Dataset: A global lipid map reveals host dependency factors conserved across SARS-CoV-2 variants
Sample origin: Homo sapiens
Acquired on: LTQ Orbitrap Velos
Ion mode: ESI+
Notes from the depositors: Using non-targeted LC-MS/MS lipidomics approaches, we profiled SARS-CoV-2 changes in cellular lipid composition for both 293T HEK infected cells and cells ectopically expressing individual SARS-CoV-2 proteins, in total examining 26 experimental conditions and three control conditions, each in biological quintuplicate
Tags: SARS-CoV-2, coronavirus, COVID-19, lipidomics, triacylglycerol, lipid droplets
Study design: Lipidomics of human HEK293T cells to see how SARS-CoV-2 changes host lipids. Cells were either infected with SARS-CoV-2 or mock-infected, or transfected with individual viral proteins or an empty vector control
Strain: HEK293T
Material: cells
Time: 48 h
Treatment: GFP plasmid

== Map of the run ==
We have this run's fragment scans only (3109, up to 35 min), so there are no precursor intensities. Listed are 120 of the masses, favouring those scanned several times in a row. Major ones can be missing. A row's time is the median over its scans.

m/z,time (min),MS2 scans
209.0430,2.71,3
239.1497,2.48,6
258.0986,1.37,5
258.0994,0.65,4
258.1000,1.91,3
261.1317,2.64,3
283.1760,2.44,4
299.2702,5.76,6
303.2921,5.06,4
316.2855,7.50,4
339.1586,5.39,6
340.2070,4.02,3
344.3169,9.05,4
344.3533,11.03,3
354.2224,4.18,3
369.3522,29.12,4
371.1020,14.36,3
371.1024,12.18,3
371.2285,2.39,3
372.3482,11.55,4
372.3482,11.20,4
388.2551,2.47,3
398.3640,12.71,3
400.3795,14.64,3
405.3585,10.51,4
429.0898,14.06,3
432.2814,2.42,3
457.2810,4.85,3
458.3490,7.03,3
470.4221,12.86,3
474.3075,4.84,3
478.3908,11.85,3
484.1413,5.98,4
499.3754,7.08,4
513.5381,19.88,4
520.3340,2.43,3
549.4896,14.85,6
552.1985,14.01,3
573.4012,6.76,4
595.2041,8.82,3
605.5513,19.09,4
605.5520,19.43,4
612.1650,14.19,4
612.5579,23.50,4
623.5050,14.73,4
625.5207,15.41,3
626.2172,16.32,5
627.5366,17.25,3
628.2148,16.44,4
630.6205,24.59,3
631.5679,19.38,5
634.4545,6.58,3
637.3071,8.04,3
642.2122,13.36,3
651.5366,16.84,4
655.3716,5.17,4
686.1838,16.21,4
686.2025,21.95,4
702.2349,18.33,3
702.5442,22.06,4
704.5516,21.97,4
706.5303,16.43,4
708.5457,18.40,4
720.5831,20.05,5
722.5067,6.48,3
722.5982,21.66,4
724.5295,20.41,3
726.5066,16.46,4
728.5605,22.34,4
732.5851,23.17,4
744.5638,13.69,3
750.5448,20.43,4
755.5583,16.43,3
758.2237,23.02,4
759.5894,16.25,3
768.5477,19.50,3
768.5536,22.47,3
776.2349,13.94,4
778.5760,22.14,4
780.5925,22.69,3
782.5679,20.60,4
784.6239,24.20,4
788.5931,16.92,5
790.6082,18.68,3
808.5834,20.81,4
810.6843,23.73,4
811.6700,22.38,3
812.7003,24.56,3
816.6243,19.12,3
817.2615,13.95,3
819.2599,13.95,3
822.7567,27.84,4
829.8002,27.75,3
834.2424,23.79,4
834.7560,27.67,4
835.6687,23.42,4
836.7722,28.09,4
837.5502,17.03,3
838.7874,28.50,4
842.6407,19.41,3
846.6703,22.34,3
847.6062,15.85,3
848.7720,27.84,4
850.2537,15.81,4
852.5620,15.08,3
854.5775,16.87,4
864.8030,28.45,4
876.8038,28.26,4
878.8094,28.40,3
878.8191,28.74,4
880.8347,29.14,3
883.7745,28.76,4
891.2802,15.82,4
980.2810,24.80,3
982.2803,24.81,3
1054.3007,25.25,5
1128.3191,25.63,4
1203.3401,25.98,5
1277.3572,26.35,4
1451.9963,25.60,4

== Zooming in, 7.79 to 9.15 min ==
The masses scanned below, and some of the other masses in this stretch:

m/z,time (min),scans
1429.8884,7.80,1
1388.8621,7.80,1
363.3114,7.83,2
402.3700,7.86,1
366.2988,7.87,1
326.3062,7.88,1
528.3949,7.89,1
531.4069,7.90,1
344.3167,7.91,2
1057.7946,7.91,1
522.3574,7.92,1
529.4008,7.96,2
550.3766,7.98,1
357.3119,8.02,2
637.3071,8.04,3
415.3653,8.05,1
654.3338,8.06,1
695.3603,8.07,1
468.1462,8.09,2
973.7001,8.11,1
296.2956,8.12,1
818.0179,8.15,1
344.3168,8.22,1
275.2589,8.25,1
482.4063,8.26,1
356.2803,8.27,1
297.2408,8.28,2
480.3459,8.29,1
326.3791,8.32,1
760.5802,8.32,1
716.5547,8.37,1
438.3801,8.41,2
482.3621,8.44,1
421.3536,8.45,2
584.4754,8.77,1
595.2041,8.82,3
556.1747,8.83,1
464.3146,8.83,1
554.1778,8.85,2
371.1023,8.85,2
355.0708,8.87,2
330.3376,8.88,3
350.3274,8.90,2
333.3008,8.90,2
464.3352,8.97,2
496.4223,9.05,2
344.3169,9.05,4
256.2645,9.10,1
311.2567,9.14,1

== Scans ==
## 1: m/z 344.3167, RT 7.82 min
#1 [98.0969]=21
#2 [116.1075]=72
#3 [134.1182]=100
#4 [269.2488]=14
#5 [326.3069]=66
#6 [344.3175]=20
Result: Likely formula C20H41NO3 ([M+H]+, ion C20H42NO3+). (p = 1.00). Likely class: Fatty Acyls.
Possible structures for C20H41NO3 [M+H]+ (probability):
- 0.48 N,N-bis(2-hydroxypropyl)tetradecanamide, CCCCCCCCCCCCCC(=O)N(CC(C)O)CC(C)O
- 0.52 not listed
Assigned peaks:
- 98.0969 C6H12N+
- 116.1075 C6H14NO+
- 134.1182 C6H16NO2+
- 269.2488 C17H33O2+ (loss of C3H9NO)
- 326.3069 C20H40NO2+ (loss of H2O)
- 344.3175 C20H42NO3+ precursor

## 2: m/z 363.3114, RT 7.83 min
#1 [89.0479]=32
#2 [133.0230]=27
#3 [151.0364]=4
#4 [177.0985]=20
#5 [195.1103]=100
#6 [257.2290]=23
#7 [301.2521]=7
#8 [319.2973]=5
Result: Ion formula C20H43O5+; adduct and structure open. This scan alone may not settle the call. Much of the strong signal is not assigned to this ion.

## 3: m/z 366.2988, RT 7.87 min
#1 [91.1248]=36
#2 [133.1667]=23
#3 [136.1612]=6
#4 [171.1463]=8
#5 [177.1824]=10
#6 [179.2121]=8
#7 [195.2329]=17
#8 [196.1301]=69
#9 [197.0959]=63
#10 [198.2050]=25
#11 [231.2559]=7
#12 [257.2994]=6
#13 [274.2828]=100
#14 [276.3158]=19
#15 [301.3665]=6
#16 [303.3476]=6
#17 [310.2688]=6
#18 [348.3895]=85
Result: Appears at about the same time as scan 1, and together they fit one molecule, C20H41NO3, as [M+H]+ there and [M+Na]+ here. That would make the ion C20H41NNaO3+.

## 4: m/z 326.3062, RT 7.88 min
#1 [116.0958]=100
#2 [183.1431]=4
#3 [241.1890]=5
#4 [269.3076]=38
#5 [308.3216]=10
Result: Ion formula C20H40NO2+; adduct and structure open. Much of the strong signal is not assigned to this ion.

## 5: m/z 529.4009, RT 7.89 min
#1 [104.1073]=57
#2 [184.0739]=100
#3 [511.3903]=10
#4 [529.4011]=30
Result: Formula only (level 4): ion C32H53N2O4+; adduct uncertain.
Assigned peaks:
- 104.1073 C5H14NO+
- 511.3903 C32H51N2O3+ (loss of H2O)
- 529.4011 C32H53N2O4+ precursor

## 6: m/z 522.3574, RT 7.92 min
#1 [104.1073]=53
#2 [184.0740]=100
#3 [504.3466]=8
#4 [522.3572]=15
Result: Level 3: LPC 18:1 | C26H52NO7P | [M+H]+.
Assigned peaks:
- 104.1073 C5H14NO+
- 184.0740 C5H15NO4P+
- 504.3466 C26H51NO6P+ (loss of H2O)
- 522.3572 C26H53NO7P+ precursor

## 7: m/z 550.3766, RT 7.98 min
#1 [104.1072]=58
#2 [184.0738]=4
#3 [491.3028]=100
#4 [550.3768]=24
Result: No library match. No confident formula. Mass differences fit C3H9N to 491.3028. Small ions: 104.1072 C5H14NO+.

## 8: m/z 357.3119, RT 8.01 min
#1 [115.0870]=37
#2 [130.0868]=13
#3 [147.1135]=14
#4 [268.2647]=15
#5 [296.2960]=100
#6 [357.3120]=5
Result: Ion formula C20H41N2O3+; adduct and structure open. (p = 1.00). Likely class: Carboxylic acids and derivatives.
Assigned peaks:
- 115.0870 C5H11N2O+
- 130.0868 C6H12NO2+
- 147.1135 C6H15N2O2+
- 268.2647 C17H34NO+ (loss of C3H7NO2)
- 296.2960 C19H38NO+ (loss of CH3NO2)
- 357.3120 C20H41N2O3+ precursor

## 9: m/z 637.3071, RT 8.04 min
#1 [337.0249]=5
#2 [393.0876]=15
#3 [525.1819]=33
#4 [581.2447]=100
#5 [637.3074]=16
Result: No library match. Tentative formulas, best first: C29H49O15+, score 0.72. The first would be C29H48O15 as [M+H]+. Assuming C29H49O15+: peaks explained: 581.2447 C25H41O15+, 525.1819 C21H33O15+, 393.0876 C11H21O15+. Mass differences fit C4H8 to 581.2447.

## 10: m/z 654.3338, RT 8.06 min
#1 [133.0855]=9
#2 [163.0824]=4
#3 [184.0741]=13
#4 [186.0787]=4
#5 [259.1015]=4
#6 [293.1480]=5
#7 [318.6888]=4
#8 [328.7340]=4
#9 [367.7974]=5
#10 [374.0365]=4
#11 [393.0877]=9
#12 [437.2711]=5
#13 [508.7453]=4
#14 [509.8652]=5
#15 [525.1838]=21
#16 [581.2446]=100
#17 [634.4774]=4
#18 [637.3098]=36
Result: Tentative composition C33H54NO8P2+. (p = 0.58).
Possible structures for C33H50O8P2 [M+NH4]+ (probability):
- 0.33 CC(C)(C)c1ccc(OP2(=O)OCC3(CO2)COP(=O)(Oc2ccc(C(C)(C)C)cc2C(C)(C)C)OC3)c(C(C)(C)C)c1
- 0.67 not listed
Assigned peaks:
- 184.0741 C5H15NO4P+
- 393.0877 C15H23O8P2+
- 437.2711 C28H37O4+
- 581.2446 C29H43O8P2+ (loss of C4H11N)

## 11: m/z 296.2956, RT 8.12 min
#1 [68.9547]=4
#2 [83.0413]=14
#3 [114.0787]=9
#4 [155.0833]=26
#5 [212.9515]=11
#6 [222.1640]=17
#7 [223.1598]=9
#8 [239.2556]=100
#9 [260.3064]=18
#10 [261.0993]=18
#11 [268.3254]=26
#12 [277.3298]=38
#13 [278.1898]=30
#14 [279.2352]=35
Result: Tentative composition C19H38NO+. This scan alone may not settle the call. Much of the strong signal is not assigned to this ion.

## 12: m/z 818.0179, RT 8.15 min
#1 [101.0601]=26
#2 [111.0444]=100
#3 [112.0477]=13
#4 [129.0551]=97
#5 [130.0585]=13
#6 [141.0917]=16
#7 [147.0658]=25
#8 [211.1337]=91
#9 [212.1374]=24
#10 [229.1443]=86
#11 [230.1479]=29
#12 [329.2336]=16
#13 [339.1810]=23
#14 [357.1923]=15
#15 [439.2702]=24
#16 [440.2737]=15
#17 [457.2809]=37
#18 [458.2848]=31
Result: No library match. No confident formula. Small ions: 147.0658 C6H11O4+, 141.0917 C8H13O2+, 129.0551 C6H9O3+, 111.0444 C6H7O2+, 101.0601 C5H9O2+.

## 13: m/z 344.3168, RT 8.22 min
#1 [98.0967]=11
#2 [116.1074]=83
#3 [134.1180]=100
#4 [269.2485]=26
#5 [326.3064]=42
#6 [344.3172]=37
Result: Likely formula C20H41NO3 ([M+H]+, ion C20H42NO3+). (p = 0.99). Likely class: Fatty Acyls.
Possible structures for C20H41NO3 [M+H]+ (probability):
- 0.48 N,N-bis(2-hydroxypropyl)tetradecanamide, CCCCCCCCCCCCCC(=O)N(CC(C)O)CC(C)O
- 0.52 not listed
Assigned peaks:
- 98.0967 C6H12N+
- 116.1074 C6H14NO+
- 134.1180 C6H16NO2+
- 269.2485 C17H33O2+ (loss of C3H9NO)
- 326.3064 C20H40NO2+ (loss of H2O)
- 344.3172 C20H42NO3+ precursor

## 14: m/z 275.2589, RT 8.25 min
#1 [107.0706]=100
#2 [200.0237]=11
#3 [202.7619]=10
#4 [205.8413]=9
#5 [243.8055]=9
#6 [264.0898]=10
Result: Tentative composition C16H35O3+. (p = 0.51).
Possible structures for C16H34O3 [M+H]+ (probability):
- 0.17 2-(2-dodecoxyethoxy)ethanol, CCCCCCCCCCCCOCCOCCO
- 0.83 not listed
Assigned peaks:
- 107.0706 C4H11O3+

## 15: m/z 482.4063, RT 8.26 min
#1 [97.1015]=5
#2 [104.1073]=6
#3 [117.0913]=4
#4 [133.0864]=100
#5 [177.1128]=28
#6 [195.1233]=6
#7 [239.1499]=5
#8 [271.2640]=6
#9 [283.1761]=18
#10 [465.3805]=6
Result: Likely formula C25H52O7 ([M+NH4]+, ion C25H56NO7+). (p = 0.86).
Possible structures for C25H52O7 [M+NH4]+ (probability):
- 0.20 CCCCCCCCCCCCCOCCOCCOCCOCCOCCOCCO
- 0.08 CCCCCCCCCCCC(C)OCCOCCOCCOCCOCCOCCO (in silico)
- 0.72 not listed
Assigned peaks:
- 97.1015 C7H13+
- 117.0913 C6H13O2+
- 195.1233 C8H19O5+
- 239.1499 C10H23O6+
- 283.1761 C12H27O7+
- 465.3805 C25H53O7+ (loss of NH3)

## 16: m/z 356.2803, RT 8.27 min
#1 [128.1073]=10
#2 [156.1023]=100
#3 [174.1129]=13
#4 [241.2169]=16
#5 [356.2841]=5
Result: Ion formula C20H38NO4+; adduct and structure open. (p = 0.99).
Assigned peaks:
- 128.1073 C7H14NO+
- 156.1023 C8H14NO2+
- 174.1129 C8H16NO3+
- 241.2169 C15H29O2+
- 356.2841 C20H38NO4+ precursor

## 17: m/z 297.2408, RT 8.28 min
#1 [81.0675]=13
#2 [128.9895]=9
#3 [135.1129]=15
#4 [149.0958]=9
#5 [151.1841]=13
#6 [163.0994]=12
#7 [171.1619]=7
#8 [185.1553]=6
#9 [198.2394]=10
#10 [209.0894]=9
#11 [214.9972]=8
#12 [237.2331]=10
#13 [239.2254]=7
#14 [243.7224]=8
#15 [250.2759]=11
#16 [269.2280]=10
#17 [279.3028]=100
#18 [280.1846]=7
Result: Tentative composition C16H34NaO3+. This ion alone may not settle the call. Much of the strong signal is not assigned to this ion.

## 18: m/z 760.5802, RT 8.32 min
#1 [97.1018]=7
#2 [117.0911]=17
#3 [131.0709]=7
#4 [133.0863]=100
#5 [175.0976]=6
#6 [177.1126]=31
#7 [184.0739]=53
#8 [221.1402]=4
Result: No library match. No confident formula. Small ions: 133.0863 C6H13O3+, 131.0709 C6H11O3+, 117.0911 C6H13O2+, 97.1018 C7H13+.

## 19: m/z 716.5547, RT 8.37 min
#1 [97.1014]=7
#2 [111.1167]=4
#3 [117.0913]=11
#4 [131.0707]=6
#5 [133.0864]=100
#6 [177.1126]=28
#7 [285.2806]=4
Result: Tentatively CCCCCCCCCCCCCCOCCOCCOCCOCCOCCOCCOCCOCCOCCOCCOCCO or a related isomer (C36H74O12, [M+NH4]+). (p = 0.52). Likely class: Organooxygen compounds.
Assigned peaks:
- 97.1014 C7H13+
- 111.1167 C8H15+
- 117.0913 C6H13O2+
- 131.0707 C6H11O3+
- 133.0864 C6H13O3+
- 177.1126 C8H17O4+
- 285.2806 C18H37O2+

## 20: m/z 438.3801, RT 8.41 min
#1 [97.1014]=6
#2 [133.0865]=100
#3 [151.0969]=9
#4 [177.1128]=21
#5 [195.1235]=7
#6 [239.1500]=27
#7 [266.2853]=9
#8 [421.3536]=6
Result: Likely formula C23H48O6 ([M+NH4]+, ion C23H52NO6+). (p = 0.93). Likely class: Organooxygen compounds.
Possible structures for C23H48O6 [M+NH4]+ (probability):
- 0.21 2-[2-[2-[2-(2-tridecoxyethoxy)ethoxy]ethoxy]ethoxy]ethanol, CCCCCCCCCCCCCOCCOCCOCCOCCOCCO
- 0.79 not listed
Assigned peaks:
- 97.1014 C7H13+
- 151.0969 C6H15O4+
- 195.1235 C8H19O5+
- 239.1500 C10H23O6+
- 421.3536 C23H49O6+ (loss of NH3)

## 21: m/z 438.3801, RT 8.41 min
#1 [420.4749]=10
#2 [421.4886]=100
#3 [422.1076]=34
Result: Ion formula C23H52NO6+; adduct and structure open. This scan alone may not settle the call. Much of the strong signal is not assigned to this ion.

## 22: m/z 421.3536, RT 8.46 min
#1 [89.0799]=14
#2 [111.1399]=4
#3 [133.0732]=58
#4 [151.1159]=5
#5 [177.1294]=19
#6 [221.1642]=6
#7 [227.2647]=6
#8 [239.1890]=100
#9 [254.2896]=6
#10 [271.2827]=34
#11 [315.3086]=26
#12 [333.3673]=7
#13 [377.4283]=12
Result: Appears at about the same time as scan 20, and together they fit one molecule, C23H48O6, as [M+NH4]+ there and [M+H]+ here. The ion is then C23H49O6+.

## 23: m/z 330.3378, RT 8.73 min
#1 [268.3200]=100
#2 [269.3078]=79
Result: Tentative composition C20H44NO2+.

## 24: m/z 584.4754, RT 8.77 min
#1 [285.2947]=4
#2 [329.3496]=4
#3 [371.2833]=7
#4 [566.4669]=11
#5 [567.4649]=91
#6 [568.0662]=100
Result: Ion formula C30H66NO9+; adduct and structure open. This scan alone may not settle the call.

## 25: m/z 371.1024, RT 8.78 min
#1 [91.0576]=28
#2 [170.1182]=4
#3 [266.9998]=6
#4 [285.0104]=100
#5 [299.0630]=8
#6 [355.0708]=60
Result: Reads as siloxane background ion. This scan alone may not settle the call. (p = 0.93)

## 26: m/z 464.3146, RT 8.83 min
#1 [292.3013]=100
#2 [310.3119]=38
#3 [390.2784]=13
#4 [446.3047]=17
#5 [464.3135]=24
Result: Lipid LPE O-18:2 (C23H46NO6P, [M+H]+); chains and positions are not fixed. (p = 0.94).
Assigned peaks:
- 292.3013 C20H38N+
- 310.3119 C20H40NO+
- 390.2784 C20H41NO4P+ (loss of C3H6O2)
- 446.3047 C23H45NO5P+ (loss of H2O)
- 464.3135 C23H47NO6P+ precursor

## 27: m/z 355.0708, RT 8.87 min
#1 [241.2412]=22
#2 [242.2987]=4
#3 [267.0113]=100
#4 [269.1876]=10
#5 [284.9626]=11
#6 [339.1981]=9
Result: Reads as siloxane background ion. This scan alone may not settle the call. (p = 0.93)

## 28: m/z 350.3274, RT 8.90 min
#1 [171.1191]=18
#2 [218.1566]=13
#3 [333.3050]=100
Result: Tentative composition C19H44NO4+. This ion alone may not settle the call.

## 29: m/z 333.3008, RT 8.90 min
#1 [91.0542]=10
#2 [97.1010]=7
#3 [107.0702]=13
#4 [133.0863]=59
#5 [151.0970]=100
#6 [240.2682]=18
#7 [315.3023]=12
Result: Ion formula C19H41O4+; adduct and structure open. (p = 1.00). Likely class: Organooxygen compounds.
Assigned peaks:
- 91.0542 C7H7+
- 97.1010 C7H13+
- 107.0702 C4H11O3+
- 151.0970 C6H15O4+

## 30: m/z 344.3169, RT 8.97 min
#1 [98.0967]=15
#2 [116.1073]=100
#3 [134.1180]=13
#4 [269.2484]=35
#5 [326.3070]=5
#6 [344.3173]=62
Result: Likely formula C20H41NO3 ([M+H]+, ion C20H42NO3+). (p = 0.95). Likely class: Fatty Acyls.
Possible structures for C20H41NO3 [M+H]+ (probability):
- 0.48 N,N-bis(2-hydroxypropyl)tetradecanamide, CCCCCCCCCCCCCC(=O)N(CC(C)O)CC(C)O
- 0.52 not listed
Assigned peaks:
- 98.0967 C6H12N+
- 116.1073 C6H14NO+
- 134.1180 C6H16NO2+
- 269.2484 C17H33O2+ (loss of C3H9NO)
- 326.3070 C20H40NO2+ (loss of H2O)
- 344.3173 C20H42NO3+ precursor

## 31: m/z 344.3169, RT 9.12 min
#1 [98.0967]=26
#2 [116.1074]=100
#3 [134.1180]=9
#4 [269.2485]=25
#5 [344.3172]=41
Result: Likely formula C20H41NO3 ([M+H]+, ion C20H42NO3+). (p = 1.00).
Possible structures for C20H41NO3 [M+H]+ (probability):
- 0.26 N,N-bis(2-hydroxypropyl)tetradecanamide, CCCCCCCCCCCCCC(=O)N(CC(C)O)CC(C)O
- 0.74 not listed
Assigned peaks:
- 98.0967 C6H12N+
- 116.1074 C6H14NO+
- 134.1180 C6H16NO2+
- 269.2485 C17H33O2+ (loss of C3H9NO)
- 344.3172 C20H42NO3+ precursor

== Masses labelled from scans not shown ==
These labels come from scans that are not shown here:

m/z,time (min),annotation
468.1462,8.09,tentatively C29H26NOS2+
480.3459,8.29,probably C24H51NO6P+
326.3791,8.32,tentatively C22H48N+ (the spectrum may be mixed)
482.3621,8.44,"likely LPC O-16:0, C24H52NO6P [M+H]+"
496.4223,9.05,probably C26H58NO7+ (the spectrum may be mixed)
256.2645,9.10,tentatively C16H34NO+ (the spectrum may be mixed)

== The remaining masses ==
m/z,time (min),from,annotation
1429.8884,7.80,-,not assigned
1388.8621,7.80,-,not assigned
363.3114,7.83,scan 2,probably C20H43O5+ (the spectrum may be mixed)
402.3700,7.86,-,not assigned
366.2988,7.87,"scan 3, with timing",probably [M+Na]+ of the molecule that gives 344.3167 (C20H41NO3)
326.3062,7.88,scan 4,probably C20H40NO2+ (the spectrum may be mixed)
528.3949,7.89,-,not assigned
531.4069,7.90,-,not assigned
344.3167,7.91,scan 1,probably C20H41NO3 [M+H]+
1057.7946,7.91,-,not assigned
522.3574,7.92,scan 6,"LPC 18:1, C26H52NO7P [M+H]+"
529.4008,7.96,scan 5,C32H53N2O4+
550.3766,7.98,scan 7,not assigned
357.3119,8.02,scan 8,C20H41N2O3+
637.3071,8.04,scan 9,not assigned
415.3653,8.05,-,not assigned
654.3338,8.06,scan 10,tentatively C33H54NO8P2+
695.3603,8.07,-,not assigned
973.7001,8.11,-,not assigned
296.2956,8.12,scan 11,tentatively C19H38NO+ (the spectrum may be mixed)
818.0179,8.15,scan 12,not assigned
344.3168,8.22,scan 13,probably C20H41NO3 [M+H]+
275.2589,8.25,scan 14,tentatively C16H35O3+
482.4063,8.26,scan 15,probably C25H52O7 [M+NH4]+
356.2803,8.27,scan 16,C20H38NO4+
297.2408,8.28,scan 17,tentatively C16H34NaO3+ (the spectrum may be mixed)
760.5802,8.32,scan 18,not assigned
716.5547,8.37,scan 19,"tentatively CCCCCCCCCCCCCCOCCOCCOCCOCCOCCOCCOCCOCCOCCOCCOCCO or an isomer, C36H74O12 [M+NH4]+, usually a lab contaminant"
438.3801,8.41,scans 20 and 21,probably C23H48O6 [M+NH4]+
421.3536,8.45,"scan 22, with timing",probably [M+H]+ of the molecule that gives 438.3801 (C23H48O6)
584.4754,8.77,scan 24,probably C30H66NO9+
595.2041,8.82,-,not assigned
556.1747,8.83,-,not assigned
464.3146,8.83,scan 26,"LPE O-18:2, C23H46NO6P [M+H]+"
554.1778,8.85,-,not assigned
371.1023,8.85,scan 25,probably a siloxane background ion
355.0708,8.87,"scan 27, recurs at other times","probably a siloxane background ion (perhaps background, or a peak's tail)"
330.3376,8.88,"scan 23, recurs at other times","tentatively C20H44NO2+ (perhaps background, or a peak's tail)"
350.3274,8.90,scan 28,tentatively C19H44NO4+
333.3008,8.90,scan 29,C19H41O4+
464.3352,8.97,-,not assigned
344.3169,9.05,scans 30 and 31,probably C20H41NO3 [M+H]+
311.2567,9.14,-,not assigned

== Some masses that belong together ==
- At 7.91 min, 2 masses probably come from one molecule, C20H41NO3: 344.3167 [M+H]+ and 366.2988 [M+Na]+.
- At 8.41 min, 2 masses probably come from one molecule, C23H48O6: 438.3801 [M+NH4]+ and 421.3536 [M+H]+.